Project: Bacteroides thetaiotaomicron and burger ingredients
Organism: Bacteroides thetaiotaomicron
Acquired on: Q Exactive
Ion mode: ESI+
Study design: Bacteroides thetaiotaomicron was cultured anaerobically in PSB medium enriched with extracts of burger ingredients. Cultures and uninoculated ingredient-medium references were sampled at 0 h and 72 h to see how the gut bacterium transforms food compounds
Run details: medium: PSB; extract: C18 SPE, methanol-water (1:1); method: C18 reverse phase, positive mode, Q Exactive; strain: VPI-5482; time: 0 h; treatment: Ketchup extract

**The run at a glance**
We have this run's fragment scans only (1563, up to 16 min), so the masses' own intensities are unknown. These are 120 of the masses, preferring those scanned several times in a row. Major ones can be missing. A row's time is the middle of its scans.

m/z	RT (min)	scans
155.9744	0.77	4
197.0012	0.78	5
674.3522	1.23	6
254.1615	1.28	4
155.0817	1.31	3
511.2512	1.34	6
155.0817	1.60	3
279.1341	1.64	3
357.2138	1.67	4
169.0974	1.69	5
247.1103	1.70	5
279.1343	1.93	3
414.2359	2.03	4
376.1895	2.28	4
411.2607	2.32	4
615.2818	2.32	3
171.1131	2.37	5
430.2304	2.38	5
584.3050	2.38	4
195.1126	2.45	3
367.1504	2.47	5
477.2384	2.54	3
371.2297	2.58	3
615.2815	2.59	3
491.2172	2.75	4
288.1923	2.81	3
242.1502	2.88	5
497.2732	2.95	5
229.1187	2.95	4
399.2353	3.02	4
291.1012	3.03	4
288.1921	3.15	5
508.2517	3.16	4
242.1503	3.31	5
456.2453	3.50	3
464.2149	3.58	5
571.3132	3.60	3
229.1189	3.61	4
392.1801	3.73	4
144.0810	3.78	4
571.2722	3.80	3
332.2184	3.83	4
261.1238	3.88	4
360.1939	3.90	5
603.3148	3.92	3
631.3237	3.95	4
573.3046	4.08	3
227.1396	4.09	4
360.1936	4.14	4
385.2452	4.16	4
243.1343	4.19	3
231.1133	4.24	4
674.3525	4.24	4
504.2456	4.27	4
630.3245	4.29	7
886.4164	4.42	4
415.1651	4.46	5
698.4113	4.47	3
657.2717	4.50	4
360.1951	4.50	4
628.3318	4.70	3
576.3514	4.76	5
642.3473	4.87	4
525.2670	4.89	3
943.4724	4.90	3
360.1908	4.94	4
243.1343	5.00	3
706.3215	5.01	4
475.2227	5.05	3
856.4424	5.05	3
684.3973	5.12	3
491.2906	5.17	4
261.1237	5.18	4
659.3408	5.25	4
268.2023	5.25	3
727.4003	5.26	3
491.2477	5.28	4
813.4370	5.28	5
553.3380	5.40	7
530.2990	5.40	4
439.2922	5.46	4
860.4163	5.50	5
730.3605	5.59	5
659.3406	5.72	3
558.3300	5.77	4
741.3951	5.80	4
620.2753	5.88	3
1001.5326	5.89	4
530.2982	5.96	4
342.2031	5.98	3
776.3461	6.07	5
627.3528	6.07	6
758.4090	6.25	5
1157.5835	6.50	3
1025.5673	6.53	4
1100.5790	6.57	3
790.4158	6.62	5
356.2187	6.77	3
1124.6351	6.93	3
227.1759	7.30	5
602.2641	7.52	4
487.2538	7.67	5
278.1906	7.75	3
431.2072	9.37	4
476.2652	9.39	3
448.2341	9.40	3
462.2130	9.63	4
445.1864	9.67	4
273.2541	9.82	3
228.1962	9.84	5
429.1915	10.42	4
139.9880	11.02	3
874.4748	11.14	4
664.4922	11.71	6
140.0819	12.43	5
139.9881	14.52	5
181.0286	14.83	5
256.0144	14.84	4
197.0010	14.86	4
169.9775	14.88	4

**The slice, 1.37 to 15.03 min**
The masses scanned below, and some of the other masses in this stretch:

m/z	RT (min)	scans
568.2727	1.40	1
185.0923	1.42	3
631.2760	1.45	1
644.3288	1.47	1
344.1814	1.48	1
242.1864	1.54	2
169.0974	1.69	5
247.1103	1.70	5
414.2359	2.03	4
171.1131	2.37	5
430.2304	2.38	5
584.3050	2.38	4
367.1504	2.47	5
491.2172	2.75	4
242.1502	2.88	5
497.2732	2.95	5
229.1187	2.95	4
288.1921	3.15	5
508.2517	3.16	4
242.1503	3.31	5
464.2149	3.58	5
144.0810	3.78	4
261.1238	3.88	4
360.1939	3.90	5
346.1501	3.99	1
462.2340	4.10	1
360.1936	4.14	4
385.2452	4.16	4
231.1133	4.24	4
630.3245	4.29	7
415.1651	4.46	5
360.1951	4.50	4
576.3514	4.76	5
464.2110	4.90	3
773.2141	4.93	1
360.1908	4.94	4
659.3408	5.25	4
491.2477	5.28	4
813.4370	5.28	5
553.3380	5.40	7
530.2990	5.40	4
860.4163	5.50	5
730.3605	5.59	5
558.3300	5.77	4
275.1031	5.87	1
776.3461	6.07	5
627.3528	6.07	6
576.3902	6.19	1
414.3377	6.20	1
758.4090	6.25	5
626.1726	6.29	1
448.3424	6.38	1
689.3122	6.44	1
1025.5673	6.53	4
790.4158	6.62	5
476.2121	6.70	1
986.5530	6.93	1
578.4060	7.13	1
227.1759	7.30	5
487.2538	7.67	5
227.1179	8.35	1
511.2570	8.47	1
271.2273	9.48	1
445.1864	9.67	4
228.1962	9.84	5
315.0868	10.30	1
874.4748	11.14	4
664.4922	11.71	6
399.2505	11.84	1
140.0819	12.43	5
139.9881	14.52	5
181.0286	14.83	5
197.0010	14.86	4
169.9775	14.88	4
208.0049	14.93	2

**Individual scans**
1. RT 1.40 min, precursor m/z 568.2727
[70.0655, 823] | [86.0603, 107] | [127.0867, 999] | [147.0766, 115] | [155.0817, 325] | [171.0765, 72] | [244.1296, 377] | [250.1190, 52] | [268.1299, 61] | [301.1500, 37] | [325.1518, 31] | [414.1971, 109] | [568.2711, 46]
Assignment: C24H38N7O9+; most likely C24H37N7O9 as [M+H]+. No structure assigned. Confidence 0.97. Likely class: Polypeptides.
Possible structures for C24H37N7O9 [M+H]+ (probability):
  CC(NC(=O)C1CCCN1C(=O)CNC(=O)C1CC(O)CN1C(=O)C1CCCN1C(=O)CN)C(=O)NCC(=O)O (in silico) 18%
  something else 82%
Peak assignments:
  568.2711 C24H38N7O9+ precursor
  250.1190 C12H16N3O3+
  244.1296 C10H18N3O4+
  171.0765 C7H11N2O3+
  155.0817 C7H11N2O2+
  147.0766 C5H11N2O3+
  127.0867 C6H11N2O+
  86.0603 C4H8NO+
  70.0655 C4H8N+

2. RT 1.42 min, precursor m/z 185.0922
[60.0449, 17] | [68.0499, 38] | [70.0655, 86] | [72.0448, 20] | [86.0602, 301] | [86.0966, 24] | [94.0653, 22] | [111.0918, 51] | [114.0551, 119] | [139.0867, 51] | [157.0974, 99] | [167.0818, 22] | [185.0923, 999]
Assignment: Ion formula C8H13N2O3+; adduct and structure open. Confidence 1.00. Likely class: Carboxylic acids and derivatives.
Possible structures for C8H12N2O3 [M+H]+ (probability):
  S,R,R-cyclo(Ala, OHPro), CC1N=C(O)C2CC(O)CN2C1=O 23%
  O=C1NC(CO)C(=O)N2CCCC12 4%
  something else 73%
Peak assignments:
  185.0923 C8H13N2O3+ precursor
  167.0818 C8H11N2O2+ (loss of H2O)
  157.0974 C7H13N2O2+ (loss of CO)
  139.0867 C7H11N2O+ (loss of CH2O2)
  114.0551 C5H8NO2+ (loss of C3H5NO)
  111.0918 C6H11N2+ (loss of C2H2O3)
  94.0653 C6H8N+ (loss of C2H5NO3)
  86.0966 C5H12N+ (loss of C3HNO3)
  86.0602 C4H8NO+ (loss of C4H5NO2)
  72.0448 C3H6NO+
  70.0655 C4H8N+
  68.0499 C4H6N+
  60.0449 C2H6NO+

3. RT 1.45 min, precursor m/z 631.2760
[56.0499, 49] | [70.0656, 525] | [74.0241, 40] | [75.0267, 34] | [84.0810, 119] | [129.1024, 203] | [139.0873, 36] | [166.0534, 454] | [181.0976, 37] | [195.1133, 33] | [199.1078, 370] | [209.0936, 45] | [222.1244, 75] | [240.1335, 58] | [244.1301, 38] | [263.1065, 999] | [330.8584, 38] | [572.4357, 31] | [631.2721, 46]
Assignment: C26H43N6O10S+; most likely C26H42N6O10S as [M+H]+. No structure assigned. Confidence 0.94.
Possible structures for C26H42N6O10S [M+H]+ (probability):
  CS(=O)CCC(NC(=O)C1CCCN1C(=O)C(CCC(=O)O)NC(=O)C(CCCCN)NC(=O)C1CCC(=O)N1)C(=O)O (in silico) 21%
  something else 79%
Peak assignments:
  631.2721 C26H43N6O10S+ precursor
  222.1244 C11H16N3O2+
  199.1078 C9H15N2O3+
  166.0534 C5H12NO3S+
  129.1024 C6H13N2O+
  84.0810 C5H10N+
  74.0241 C2H4NO2+
  70.0656 C4H8N+
  56.0499 C3H6N+

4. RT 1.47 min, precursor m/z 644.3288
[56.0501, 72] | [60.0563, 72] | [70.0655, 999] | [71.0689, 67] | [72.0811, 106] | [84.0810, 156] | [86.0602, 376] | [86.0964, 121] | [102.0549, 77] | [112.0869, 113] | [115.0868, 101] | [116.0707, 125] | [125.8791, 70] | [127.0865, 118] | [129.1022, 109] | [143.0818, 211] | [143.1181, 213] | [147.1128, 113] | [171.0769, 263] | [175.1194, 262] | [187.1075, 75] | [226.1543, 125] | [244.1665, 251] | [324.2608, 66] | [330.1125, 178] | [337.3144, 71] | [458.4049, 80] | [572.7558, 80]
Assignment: Fragments with one fitting formula: 171.0769 C7H11N2O3+, 147.1128 C6H15N2O2+, 143.1181 C7H15N2O+, 143.0818 C6H11N2O2+, 129.1022 C6H13N2O+, 127.0865 C6H11N2O+, 116.0707 C5H10NO2+, 115.0868 C5H11N2O+, 112.0869 C5H10N3+, 102.0549 C4H8NO2+, 86.0964 C5H12N+, 86.0602 C4H8NO+, 84.0810 C5H10N+, 72.0811 C4H10N+, 70.0655 C4H8N+, 56.0501 C3H6N+. Possible markers: 84.0810 (lysine or pipecolate immonium), 70.0655 (proline immonium).

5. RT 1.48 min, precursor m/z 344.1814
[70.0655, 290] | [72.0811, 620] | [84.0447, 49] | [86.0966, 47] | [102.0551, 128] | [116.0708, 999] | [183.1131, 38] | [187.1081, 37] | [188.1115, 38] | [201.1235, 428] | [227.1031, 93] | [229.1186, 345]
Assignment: C15H26N3O6+; most likely C15H25N3O6 as [M+H]+. No structure assigned. Confidence 1.00.
Possible structures for C15H25N3O6 [M+H]+ (probability):
  Val-Glu-Pro, CC(C)C(N)C(=O)NC(CCC(=O)O)C(=O)N1CCCC1C(=O)O 38%
  Glu-Val-Pro, CC(C)C(NC(=O)C(N)CCC(=O)O)C(=O)N1CCCC1C(=O)O 11%
  something else 51%
Peak assignments:
  229.1186 C10H17N2O4+
  227.1031 C10H15N2O4+
  201.1235 C9H17N2O3+
  116.0708 C5H10NO2+
  102.0551 C4H8NO2+
  86.0966 C5H12N+
  84.0447 C4H6NO+
  72.0811 C4H10N+
  70.0655 C4H8N+

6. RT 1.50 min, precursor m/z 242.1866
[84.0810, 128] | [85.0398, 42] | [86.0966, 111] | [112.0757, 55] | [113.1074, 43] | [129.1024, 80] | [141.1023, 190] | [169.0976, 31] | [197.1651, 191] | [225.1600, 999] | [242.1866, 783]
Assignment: C12H24N3O2+; most likely C12H23N3O2 as [M+H]+. No structure assigned. Confidence 0.74.
Possible structures for C12H23N3O2 [M+H]+ (probability):
  3-(4-aminobutyl)-6-(2-methylpropyl)piperazine-2,5-dione, CC(C)CC1NC(=O)C(CCCCN)NC1=O 40%
  3-(4-aminobutyl)-6-[(2S)-butan-2-yl]piperazine-2,5-dione, CCC(C)C1NC(=O)C(CCCCN)NC1=O (in silico) 10%
  something else 50%
Peak assignments:
  242.1866 C12H24N3O2+ precursor
  225.1600 C12H21N2O2+ (loss of NH3)
  197.1651 C11H21N2O+ (loss of CH3NO)
  141.1023 C7H13N2O+
  129.1024 C6H13N2O+
  113.1074 C6H13N2+
  112.0757 C6H10NO+
  86.0966 C5H12N+
  85.0398 C3H5N2O+
  84.0810 C5H10N+

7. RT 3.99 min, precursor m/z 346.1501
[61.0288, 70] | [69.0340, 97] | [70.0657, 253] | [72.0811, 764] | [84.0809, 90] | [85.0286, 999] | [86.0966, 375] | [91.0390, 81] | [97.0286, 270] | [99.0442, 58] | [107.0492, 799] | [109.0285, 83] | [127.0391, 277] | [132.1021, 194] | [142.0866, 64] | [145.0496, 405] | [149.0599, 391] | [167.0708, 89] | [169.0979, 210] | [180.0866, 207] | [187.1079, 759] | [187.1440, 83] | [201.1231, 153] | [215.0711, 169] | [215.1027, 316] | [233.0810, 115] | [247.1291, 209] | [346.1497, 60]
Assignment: Ion formula C15H24NO8+; adduct and structure open. Confidence 0.96.
Peak assignments:
  346.1497 C15H24NO8+ precursor
  233.0810 C13H13O4+
  215.0711 C13H11O3+
  180.0866 C6H14NO5+
  167.0708 C9H11O3+
  149.0599 C9H9O2+
  145.0496 C6H9O4+
  127.0391 C6H7O3+
  109.0285 C6H5O2+
  107.0492 C7H7O+
  99.0442 C5H7O2+
  97.0286 C5H5O2+
  91.0390 C3H7O3+
  85.0286 C4H5O2+
  69.0340 C4H5O+
  61.0288 C2H5O2+

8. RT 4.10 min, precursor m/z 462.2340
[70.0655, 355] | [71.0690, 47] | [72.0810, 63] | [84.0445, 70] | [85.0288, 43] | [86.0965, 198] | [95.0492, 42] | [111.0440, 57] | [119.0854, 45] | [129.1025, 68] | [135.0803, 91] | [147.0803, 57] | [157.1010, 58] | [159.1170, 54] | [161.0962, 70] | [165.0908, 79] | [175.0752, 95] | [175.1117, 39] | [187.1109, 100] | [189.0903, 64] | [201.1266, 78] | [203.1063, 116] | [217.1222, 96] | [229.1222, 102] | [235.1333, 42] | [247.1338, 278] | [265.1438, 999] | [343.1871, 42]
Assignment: Ion formula C21H36NO10+; adduct and structure open. Confidence 0.92.
Peak assignments:
  265.1438 C15H21O4+
  247.1338 C15H19O3+
  235.1333 C14H19O3+
  229.1222 C15H17O2+
  217.1222 C14H17O2+
  203.1063 C13H15O2+
  189.0903 C12H13O2+
  175.0752 C11H11O2+
  165.0908 C10H13O2+
  161.0962 C11H13O+
  159.1170 C12H15+
  157.1010 C12H13+
  147.0803 C10H11O+
  135.0803 C9H11O+
  119.0854 C9H11+
  111.0440 C6H7O2+
  95.0492 C6H7O+
  85.0288 C4H5O2+

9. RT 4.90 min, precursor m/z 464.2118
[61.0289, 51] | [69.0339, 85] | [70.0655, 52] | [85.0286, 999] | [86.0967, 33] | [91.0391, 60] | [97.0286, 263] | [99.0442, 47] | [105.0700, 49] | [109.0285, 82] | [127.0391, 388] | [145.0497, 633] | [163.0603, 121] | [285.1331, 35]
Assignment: Ion formula C20H34NO11+; adduct and structure open. Confidence 1.00.
Peak assignments:
  163.0603 C6H11O5+
  145.0497 C6H9O4+
  127.0391 C6H7O3+
  109.0285 C6H5O2+
  105.0700 C8H9+
  99.0442 C5H7O2+
  97.0286 C5H5O2+
  91.0391 C3H7O3+
  85.0286 C4H5O2+
  69.0339 C4H5O+
  61.0289 C2H5O2+

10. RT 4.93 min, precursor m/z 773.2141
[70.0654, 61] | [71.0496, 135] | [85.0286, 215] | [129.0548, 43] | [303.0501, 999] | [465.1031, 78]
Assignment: C33H41O21+; most likely C33H40O21 as [M+H]+. No structure assigned. Confidence 0.99. Likely class: Flavonoids.
Possible structures for C33H40O21 [M+H]+ (probability):
  CC1OC(OC2C(Oc3c(-c4ccc(O)c(O)c4)oc4cc(OC5OC(CO)C(O)C(O)C5O)cc(O)c4c3=O)OC(CO)C(O)C2O)C(O)C(O)C1O 8%
  CC1OC(OCC2OC(Oc3c(-c4ccc(O)cc4)oc4cc(O)c(OC5OC(CO)C(O)C(O)C5O)c(O)c4c3=O)C(O)C(O)C2O)C(O)C(O)C1O 4%
  CC1OC(OCC2OC(Oc3cc(O)c4c(=O)c(OC5OC(CO)C(O)C(O)C5O)c(-c5ccc(O)c(O)c5)oc4c3)C(O)C(O)C2O)C(O)C(O)C1O 3%
  something else 85%
Peak assignments:
  465.1031 C21H21O12+
  303.0501 C15H11O7+
  129.0548 C6H9O3+
  85.0286 C4H5O2+
  71.0496 C4H7O+

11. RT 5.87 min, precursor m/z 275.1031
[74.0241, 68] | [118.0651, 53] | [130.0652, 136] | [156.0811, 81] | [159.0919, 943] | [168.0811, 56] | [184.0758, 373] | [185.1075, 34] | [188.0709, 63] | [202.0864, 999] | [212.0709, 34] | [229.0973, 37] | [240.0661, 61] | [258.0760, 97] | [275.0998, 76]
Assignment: Formula only (level 4): C14H14N2O4, [M+H]+.
Peak assignments:
  275.0998 C14H15N2O4+ precursor
  258.0760 C14H12NO4+ (loss of NH3)
  240.0661 C14H10NO3+ (loss of H2O + NH3)
  202.0864 C12H12NO2+ (loss of C2H3NO2)
  188.0709 C11H10NO2+ (loss of C3H5NO2)
  184.0758 C12H10NO+ (loss of C2H5NO3)
  168.0811 C12H10N+
  159.0919 C10H11N2+
  156.0811 C11H10N+
  130.0652 C9H8N+
  118.0651 C8H8N+
  74.0241 C2H4NO2+

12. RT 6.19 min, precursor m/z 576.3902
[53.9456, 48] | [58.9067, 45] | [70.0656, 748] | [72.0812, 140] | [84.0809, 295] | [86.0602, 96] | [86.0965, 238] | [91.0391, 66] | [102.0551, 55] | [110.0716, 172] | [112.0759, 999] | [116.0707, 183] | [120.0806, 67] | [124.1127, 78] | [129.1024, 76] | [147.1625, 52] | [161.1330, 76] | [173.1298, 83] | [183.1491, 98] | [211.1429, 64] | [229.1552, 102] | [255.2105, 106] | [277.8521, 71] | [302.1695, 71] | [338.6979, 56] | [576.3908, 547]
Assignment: Ion formula C33H54NO7+; adduct and structure open. This ion alone may not settle the call. Confidence 0.95.
Peak assignments:
  576.3908 C33H54NO7+ precursor
  255.2105 C19H27+
  161.1330 C12H17+
  124.1127 C8H14N+
  120.0806 C8H10N+
  116.0707 C5H10NO2+
  112.0759 C6H10NO+
  102.0551 C4H8NO2+
  91.0391 C3H7O3+
  86.0965 C5H12N+
  86.0602 C4H8NO+
  84.0809 C5H10N+
  72.0812 C4H10N+
  70.0656 C4H8N+

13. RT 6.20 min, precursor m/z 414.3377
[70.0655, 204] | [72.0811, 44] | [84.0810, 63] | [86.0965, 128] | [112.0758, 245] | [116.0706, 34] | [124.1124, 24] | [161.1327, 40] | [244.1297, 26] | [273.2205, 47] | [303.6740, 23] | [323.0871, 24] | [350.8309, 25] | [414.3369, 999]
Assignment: C27H44NO2+; most likely C27H43NO2 as [M+H]+. No structure assigned. Confidence 0.71.
Possible structures for C27H43NO2 [M+H]+ (probability):
  CC1CN=C(C(=O)C(C)C2CCC3C4CCC5CC(O)CCC5(C)C4CCC23C)C1 15%
  CC1CN=C(C(C)C2CCC3C4CCC5CC(O)CCC5(C)C4CCC23C)C(=O)C1 8%
  CC12CCC(O)CC1CCC1C2CCC2(C)C(C(=O)C=CN3CCCCC3)CCC12 6%
  CC1C=CC2(NC1)OC1CC3C4CCC5CC(O)CCC5(C)C4CCC3(C)C1C2C (in silico) 3%
  something else 68%
Peak assignments:
  414.3369 C27H44NO2+ precursor
  161.1327 C12H17+
  124.1124 C8H14N+
  116.0706 C5H10NO2+
  112.0758 C6H10NO+
  86.0965 C5H12N+
  84.0810 C5H10N+
  72.0811 C4H10N+
  70.0655 C4H8N+

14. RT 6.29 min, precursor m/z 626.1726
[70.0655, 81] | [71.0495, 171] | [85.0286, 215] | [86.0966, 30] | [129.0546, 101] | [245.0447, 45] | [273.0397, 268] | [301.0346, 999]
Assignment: Ion formula C27H32NO16+; adduct and structure open. Confidence 0.98.
Peak assignments:
  301.0346 C15H9O7+
  273.0397 C14H9O6+
  245.0447 C13H9O5+
  129.0546 C6H9O3+
  85.0286 C4H5O2+
  71.0495 C4H7O+

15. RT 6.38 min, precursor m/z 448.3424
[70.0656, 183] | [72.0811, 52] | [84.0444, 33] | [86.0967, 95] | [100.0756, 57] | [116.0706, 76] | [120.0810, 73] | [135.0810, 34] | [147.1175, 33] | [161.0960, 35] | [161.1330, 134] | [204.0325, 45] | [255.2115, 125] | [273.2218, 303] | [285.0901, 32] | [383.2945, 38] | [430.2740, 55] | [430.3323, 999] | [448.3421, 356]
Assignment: Ion formula C27H46NO4+; adduct and structure open. Confidence 1.00. Likely class: Steroids and steroid derivatives.
Peak assignments:
  448.3421 C27H46NO4+ precursor
  430.3323 C27H44NO3+ (loss of H2O)
  273.2218 C19H29O+
  255.2115 C19H27+
  161.1330 C12H17+
  120.0810 C8H10N+
  116.0706 C5H10NO2+
  100.0756 C5H10NO+
  86.0967 C5H12N+
  72.0811 C4H10N+
  70.0656 C4H8N+

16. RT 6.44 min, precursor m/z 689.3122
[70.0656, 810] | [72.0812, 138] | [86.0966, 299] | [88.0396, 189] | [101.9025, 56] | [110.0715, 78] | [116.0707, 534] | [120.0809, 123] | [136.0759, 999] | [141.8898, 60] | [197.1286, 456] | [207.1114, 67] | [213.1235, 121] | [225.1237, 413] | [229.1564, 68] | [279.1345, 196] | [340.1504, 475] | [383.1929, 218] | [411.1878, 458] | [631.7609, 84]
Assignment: C32H45N6O11+; most likely C32H44N6O11 as [M+H]+. No structure assigned. Confidence 0.95.
Peak assignments:
  340.1504 C15H22N3O6+
  279.1345 C14H19N2O4+
  225.1237 C11H17N2O3+
  213.1235 C10H17N2O3+
  197.1286 C10H17N2O2+
  136.0759 C8H10NO+
  120.0809 C8H10N+
  116.0707 C5H10NO2+
  110.0715 C5H8N3+
  88.0396 C3H6NO2+
  86.0966 C5H12N+
  72.0812 C4H10N+
  70.0656 C4H8N+

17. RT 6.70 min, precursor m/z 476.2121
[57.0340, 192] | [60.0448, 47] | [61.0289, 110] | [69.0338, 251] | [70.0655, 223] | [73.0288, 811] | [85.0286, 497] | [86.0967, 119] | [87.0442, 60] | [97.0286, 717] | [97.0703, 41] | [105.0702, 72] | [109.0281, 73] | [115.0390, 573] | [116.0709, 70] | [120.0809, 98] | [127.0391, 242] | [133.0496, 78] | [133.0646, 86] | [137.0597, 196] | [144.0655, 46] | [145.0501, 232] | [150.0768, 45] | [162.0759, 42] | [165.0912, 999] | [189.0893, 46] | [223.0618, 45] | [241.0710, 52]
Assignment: Ion formula C21H34NO11+; adduct and structure open. Confidence 1.00.
Peak assignments:
  241.0710 C11H13O6+
  165.0912 C10H13O2+
  162.0759 C6H12NO4+
  150.0768 C5H12NO4+
  145.0501 C6H9O4+
  137.0597 C8H9O2+
  133.0646 C9H9O+
  133.0496 C5H9O4+
  127.0391 C6H7O3+
  115.0390 C5H7O3+
  109.0281 C6H5O2+
  105.0702 C8H9+
  97.0286 C5H5O2+
  87.0442 C4H7O2+
  85.0286 C4H5O2+
  73.0288 C3H5O2+
  69.0338 C4H5O+
  61.0289 C2H5O2+
  57.0340 C3H5O+

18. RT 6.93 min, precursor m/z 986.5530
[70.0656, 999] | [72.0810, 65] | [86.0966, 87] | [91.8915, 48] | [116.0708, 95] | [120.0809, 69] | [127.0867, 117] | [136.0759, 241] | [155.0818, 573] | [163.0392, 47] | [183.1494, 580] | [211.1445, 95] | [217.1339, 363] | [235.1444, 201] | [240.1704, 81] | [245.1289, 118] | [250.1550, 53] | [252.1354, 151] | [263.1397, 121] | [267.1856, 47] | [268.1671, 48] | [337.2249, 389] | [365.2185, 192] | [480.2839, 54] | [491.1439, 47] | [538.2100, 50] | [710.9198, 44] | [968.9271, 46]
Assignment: Fragments with one fitting formula: 155.0818 C7H11N2O2+, 136.0759 C8H10NO+, 127.0867 C6H11N2O+, 120.0809 C8H10N+, 116.0708 C5H10NO2+, 86.0966 C5H12N+, 72.0810 C4H10N+, 70.0656 C4H8N+. Possible markers: 136.0759 (tyrosine immonium), 70.0656 (proline immonium).

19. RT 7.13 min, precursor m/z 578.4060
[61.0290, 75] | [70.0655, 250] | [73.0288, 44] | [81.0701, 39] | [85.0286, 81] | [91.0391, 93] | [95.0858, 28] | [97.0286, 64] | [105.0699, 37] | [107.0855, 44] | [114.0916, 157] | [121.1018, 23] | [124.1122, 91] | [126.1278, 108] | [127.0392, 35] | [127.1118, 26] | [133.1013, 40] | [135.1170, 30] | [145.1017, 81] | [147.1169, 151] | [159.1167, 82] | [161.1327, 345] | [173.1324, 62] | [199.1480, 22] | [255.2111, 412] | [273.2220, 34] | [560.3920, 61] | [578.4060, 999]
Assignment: C33H56NO7+; most likely C33H55NO7 as [M+H]+. No structure assigned. Confidence 0.97.
Possible structures for C33H55NO7 [M+H]+ (probability):
  CC1CCC2(NC1)OC1CC3C4CCC5CC(OC6OC(CO)C(O)C(O)C6O)CCC5(C)C4CCC3(C)C1C2C 46%
  something else 54%
Peak assignments:
  578.4060 C33H56NO7+ precursor
  273.2220 C19H29O+
  255.2111 C19H27+
  199.1480 C15H19+
  173.1324 C13H17+
  161.1327 C12H17+
  159.1167 C12H15+
  147.1169 C11H15+
  145.1017 C11H13+
  135.1170 C10H15+
  133.1013 C10H13+
  127.1118 C8H15O+
  127.0392 C6H7O3+
  126.1278 C8H16N+
  124.1122 C8H14N+
  121.1018 C9H13+
  114.0916 C6H12NO+
  107.0855 C8H11+
  105.0699 C8H9+
  97.0286 C5H5O2+
  95.0858 C7H11+
  91.0391 C3H7O3+
  85.0286 C4H5O2+
  81.0701 C6H9+
  73.0288 C3H5O2+
  70.0655 C4H8N+
  61.0290 C2H5O2+

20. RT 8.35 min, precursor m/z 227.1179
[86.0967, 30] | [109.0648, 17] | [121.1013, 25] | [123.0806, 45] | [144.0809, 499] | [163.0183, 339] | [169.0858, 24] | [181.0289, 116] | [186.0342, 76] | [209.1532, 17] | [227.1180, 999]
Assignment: Ion formula probably C14H15N2O+.

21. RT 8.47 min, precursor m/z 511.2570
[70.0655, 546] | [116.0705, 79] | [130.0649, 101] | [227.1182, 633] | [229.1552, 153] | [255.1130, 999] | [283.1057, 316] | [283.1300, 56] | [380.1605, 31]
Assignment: C27H35N4O6+; most likely C27H34N4O6 as [M+H]+. No structure assigned. Confidence 0.95.
Peak assignments:
  283.1300 C13H19N2O5+
  283.1057 C13H17NO6+•
  255.1130 C15H15N2O2+
  229.1552 C11H21N2O3+
  227.1182 C14H15N2O+
  130.0649 C9H8N+
  116.0705 C5H10NO2+
  70.0655 C4H8N+

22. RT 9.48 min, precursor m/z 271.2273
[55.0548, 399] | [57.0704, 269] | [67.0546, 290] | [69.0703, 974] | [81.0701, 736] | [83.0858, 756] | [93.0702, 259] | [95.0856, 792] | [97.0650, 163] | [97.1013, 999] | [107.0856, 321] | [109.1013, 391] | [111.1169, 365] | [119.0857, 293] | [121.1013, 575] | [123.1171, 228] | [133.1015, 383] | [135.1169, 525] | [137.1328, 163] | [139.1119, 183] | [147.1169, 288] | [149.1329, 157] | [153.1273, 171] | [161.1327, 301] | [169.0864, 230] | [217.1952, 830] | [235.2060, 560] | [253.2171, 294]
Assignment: Level 3: related to the [M+H]+ ion of 12-Hydroxy lauric acid, O=C(O)CCCCCCCCCCCO, with +C4H6 (+54.0470 Da). Likely C16H30O3, observed as [M+H]+. The scaffold is a hypothesis.
Peak assignments:
  253.2171 C16H29O2+ (loss of H2O)
  235.2060 C16H27O+ (loss of 2 H2O)
  217.1952 C16H25+ (loss of 3 H2O)
  153.1273 C10H17O+
  149.1329 C11H17+
  147.1169 C11H15+
  139.1119 C9H15O+
  137.1328 C10H17+
  135.1169 C10H15+
  133.1015 C10H13+
  123.1171 C9H15+
  121.1013 C9H13+
  111.1169 C8H15+
  109.1013 C8H13+
  107.0856 C8H11+
  97.1013 C7H13+
  97.0650 C6H9O+
  95.0856 C7H11+
  93.0702 C7H9+
  83.0858 C6H11+
  81.0701 C6H9+
  69.0703 C5H9+
  67.0546 C5H7+
  57.0704 C4H9+
  55.0548 C4H7+

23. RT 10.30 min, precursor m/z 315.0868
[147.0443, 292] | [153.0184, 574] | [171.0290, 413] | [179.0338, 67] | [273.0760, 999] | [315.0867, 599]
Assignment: C17H15O6+; most likely C17H14O6 as [M+H]+. No structure assigned. Confidence 0.99.
Peak assignments:
  315.0867 C17H15O6+ precursor
  273.0760 C15H13O5+ (loss of C2H2O)
  179.0338 C9H7O4+
  171.0290 C7H7O5+
  153.0184 C7H5O4+
  147.0443 C9H7O2+

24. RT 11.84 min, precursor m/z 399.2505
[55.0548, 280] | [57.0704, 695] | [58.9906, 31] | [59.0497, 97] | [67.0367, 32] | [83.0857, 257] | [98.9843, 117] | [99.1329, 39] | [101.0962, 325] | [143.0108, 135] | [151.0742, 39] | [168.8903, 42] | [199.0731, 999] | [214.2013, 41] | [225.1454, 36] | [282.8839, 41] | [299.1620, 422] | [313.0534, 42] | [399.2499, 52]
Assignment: Ion formula C18H40O7P+; adduct and structure open. Confidence 1.00.
Peak assignments:
  399.2499 C18H40O7P+ precursor
  299.1620 C12H28O6P+
  199.0731 C6H16O5P+
  143.0108 C2H8O5P+
  101.0962 C6H13O+
  98.9843 H4O4P+
  83.0857 C6H11+
  59.0497 C3H7O+
  57.0704 C4H9+
  55.0548 C4H7+

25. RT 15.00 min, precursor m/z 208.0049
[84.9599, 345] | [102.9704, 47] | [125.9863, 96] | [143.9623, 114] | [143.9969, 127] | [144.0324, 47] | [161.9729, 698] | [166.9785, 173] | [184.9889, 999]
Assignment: Likely inorganic or metal-containing ion. Confidence 0.80.

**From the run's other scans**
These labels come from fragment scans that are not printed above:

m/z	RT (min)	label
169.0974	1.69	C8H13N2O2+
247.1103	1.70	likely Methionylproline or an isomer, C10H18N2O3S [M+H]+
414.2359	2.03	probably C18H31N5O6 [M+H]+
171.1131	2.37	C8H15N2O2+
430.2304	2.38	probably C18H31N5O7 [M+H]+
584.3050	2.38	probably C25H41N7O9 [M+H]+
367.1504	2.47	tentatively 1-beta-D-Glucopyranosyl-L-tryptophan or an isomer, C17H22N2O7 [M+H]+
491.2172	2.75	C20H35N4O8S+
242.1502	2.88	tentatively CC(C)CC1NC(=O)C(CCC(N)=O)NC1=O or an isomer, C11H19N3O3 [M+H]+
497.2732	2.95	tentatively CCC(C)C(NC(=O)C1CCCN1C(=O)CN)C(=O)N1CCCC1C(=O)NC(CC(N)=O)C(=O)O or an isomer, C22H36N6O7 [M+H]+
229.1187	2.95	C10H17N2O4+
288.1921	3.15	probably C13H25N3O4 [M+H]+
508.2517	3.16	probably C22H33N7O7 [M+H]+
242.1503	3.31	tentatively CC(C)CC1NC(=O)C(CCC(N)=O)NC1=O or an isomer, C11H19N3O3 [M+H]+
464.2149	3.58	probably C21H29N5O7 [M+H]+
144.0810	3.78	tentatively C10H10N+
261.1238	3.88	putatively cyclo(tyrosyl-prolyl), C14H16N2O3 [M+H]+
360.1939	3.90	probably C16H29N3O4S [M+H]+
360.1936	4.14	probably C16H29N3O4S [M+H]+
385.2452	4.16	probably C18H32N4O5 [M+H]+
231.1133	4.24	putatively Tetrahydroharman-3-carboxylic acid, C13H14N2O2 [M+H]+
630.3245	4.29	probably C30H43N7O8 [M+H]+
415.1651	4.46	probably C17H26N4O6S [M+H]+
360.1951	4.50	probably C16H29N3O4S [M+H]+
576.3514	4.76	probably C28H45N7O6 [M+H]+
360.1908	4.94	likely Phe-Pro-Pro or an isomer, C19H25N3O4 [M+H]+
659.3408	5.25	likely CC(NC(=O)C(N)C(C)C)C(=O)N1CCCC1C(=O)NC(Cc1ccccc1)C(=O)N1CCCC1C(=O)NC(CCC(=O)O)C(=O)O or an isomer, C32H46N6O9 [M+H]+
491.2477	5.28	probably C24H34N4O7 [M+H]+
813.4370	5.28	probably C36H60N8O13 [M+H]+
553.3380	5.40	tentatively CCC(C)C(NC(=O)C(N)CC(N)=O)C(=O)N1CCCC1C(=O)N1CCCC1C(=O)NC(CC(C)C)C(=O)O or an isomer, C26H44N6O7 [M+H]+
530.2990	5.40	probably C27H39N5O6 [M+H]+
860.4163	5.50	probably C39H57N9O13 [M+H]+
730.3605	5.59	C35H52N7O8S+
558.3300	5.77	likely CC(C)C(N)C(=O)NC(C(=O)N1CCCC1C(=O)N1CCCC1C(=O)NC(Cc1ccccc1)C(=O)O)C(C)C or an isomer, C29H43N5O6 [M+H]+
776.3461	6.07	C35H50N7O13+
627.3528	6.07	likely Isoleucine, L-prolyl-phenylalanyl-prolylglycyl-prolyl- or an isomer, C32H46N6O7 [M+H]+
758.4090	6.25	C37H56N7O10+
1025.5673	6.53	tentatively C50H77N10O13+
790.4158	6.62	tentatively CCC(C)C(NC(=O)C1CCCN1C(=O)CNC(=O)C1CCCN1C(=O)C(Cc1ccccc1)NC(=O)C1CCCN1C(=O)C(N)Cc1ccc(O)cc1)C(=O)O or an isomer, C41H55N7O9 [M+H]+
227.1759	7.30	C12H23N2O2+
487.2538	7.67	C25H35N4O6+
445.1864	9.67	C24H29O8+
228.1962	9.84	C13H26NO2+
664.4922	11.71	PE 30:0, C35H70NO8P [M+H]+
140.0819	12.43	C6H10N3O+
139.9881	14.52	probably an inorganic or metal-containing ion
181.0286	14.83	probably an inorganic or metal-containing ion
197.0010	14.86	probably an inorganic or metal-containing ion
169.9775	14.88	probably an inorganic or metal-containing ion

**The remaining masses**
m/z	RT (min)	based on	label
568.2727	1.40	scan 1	probably C24H37N7O9 [M+H]+
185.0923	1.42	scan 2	C8H13N2O3+
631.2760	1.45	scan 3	probably C26H42N6O10S [M+H]+
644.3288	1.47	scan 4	unknown
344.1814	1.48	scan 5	probably C15H25N3O6 [M+H]+
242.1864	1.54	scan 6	probably C12H23N3O2 [M+H]+
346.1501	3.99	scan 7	C15H24NO8+
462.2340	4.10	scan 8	C21H36NO10+
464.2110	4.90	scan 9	C20H34NO11+
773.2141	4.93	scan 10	probably C33H40O21 [M+H]+
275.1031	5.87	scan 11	probably C14H14N2O4 [M+H]+
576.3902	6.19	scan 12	probably C33H54NO7+
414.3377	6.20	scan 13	probably C27H43NO2 [M+H]+
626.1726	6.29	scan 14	C27H32NO16+
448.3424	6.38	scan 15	C27H46NO4+
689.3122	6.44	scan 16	probably C32H44N6O11 [M+H]+
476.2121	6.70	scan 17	C21H34NO11+
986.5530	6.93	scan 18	unknown
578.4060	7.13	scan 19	probably C33H55NO7 [M+H]+
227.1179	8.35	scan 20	tentatively C14H15N2O+
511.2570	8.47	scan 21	probably C27H34N4O6 [M+H]+
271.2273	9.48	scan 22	probably C16H30O3 [M+H]+
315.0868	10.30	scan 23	probably C17H14O6 [M+H]+
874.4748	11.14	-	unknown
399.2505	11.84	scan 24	C18H40O7P+
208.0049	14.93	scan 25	probably an inorganic or metal-containing ion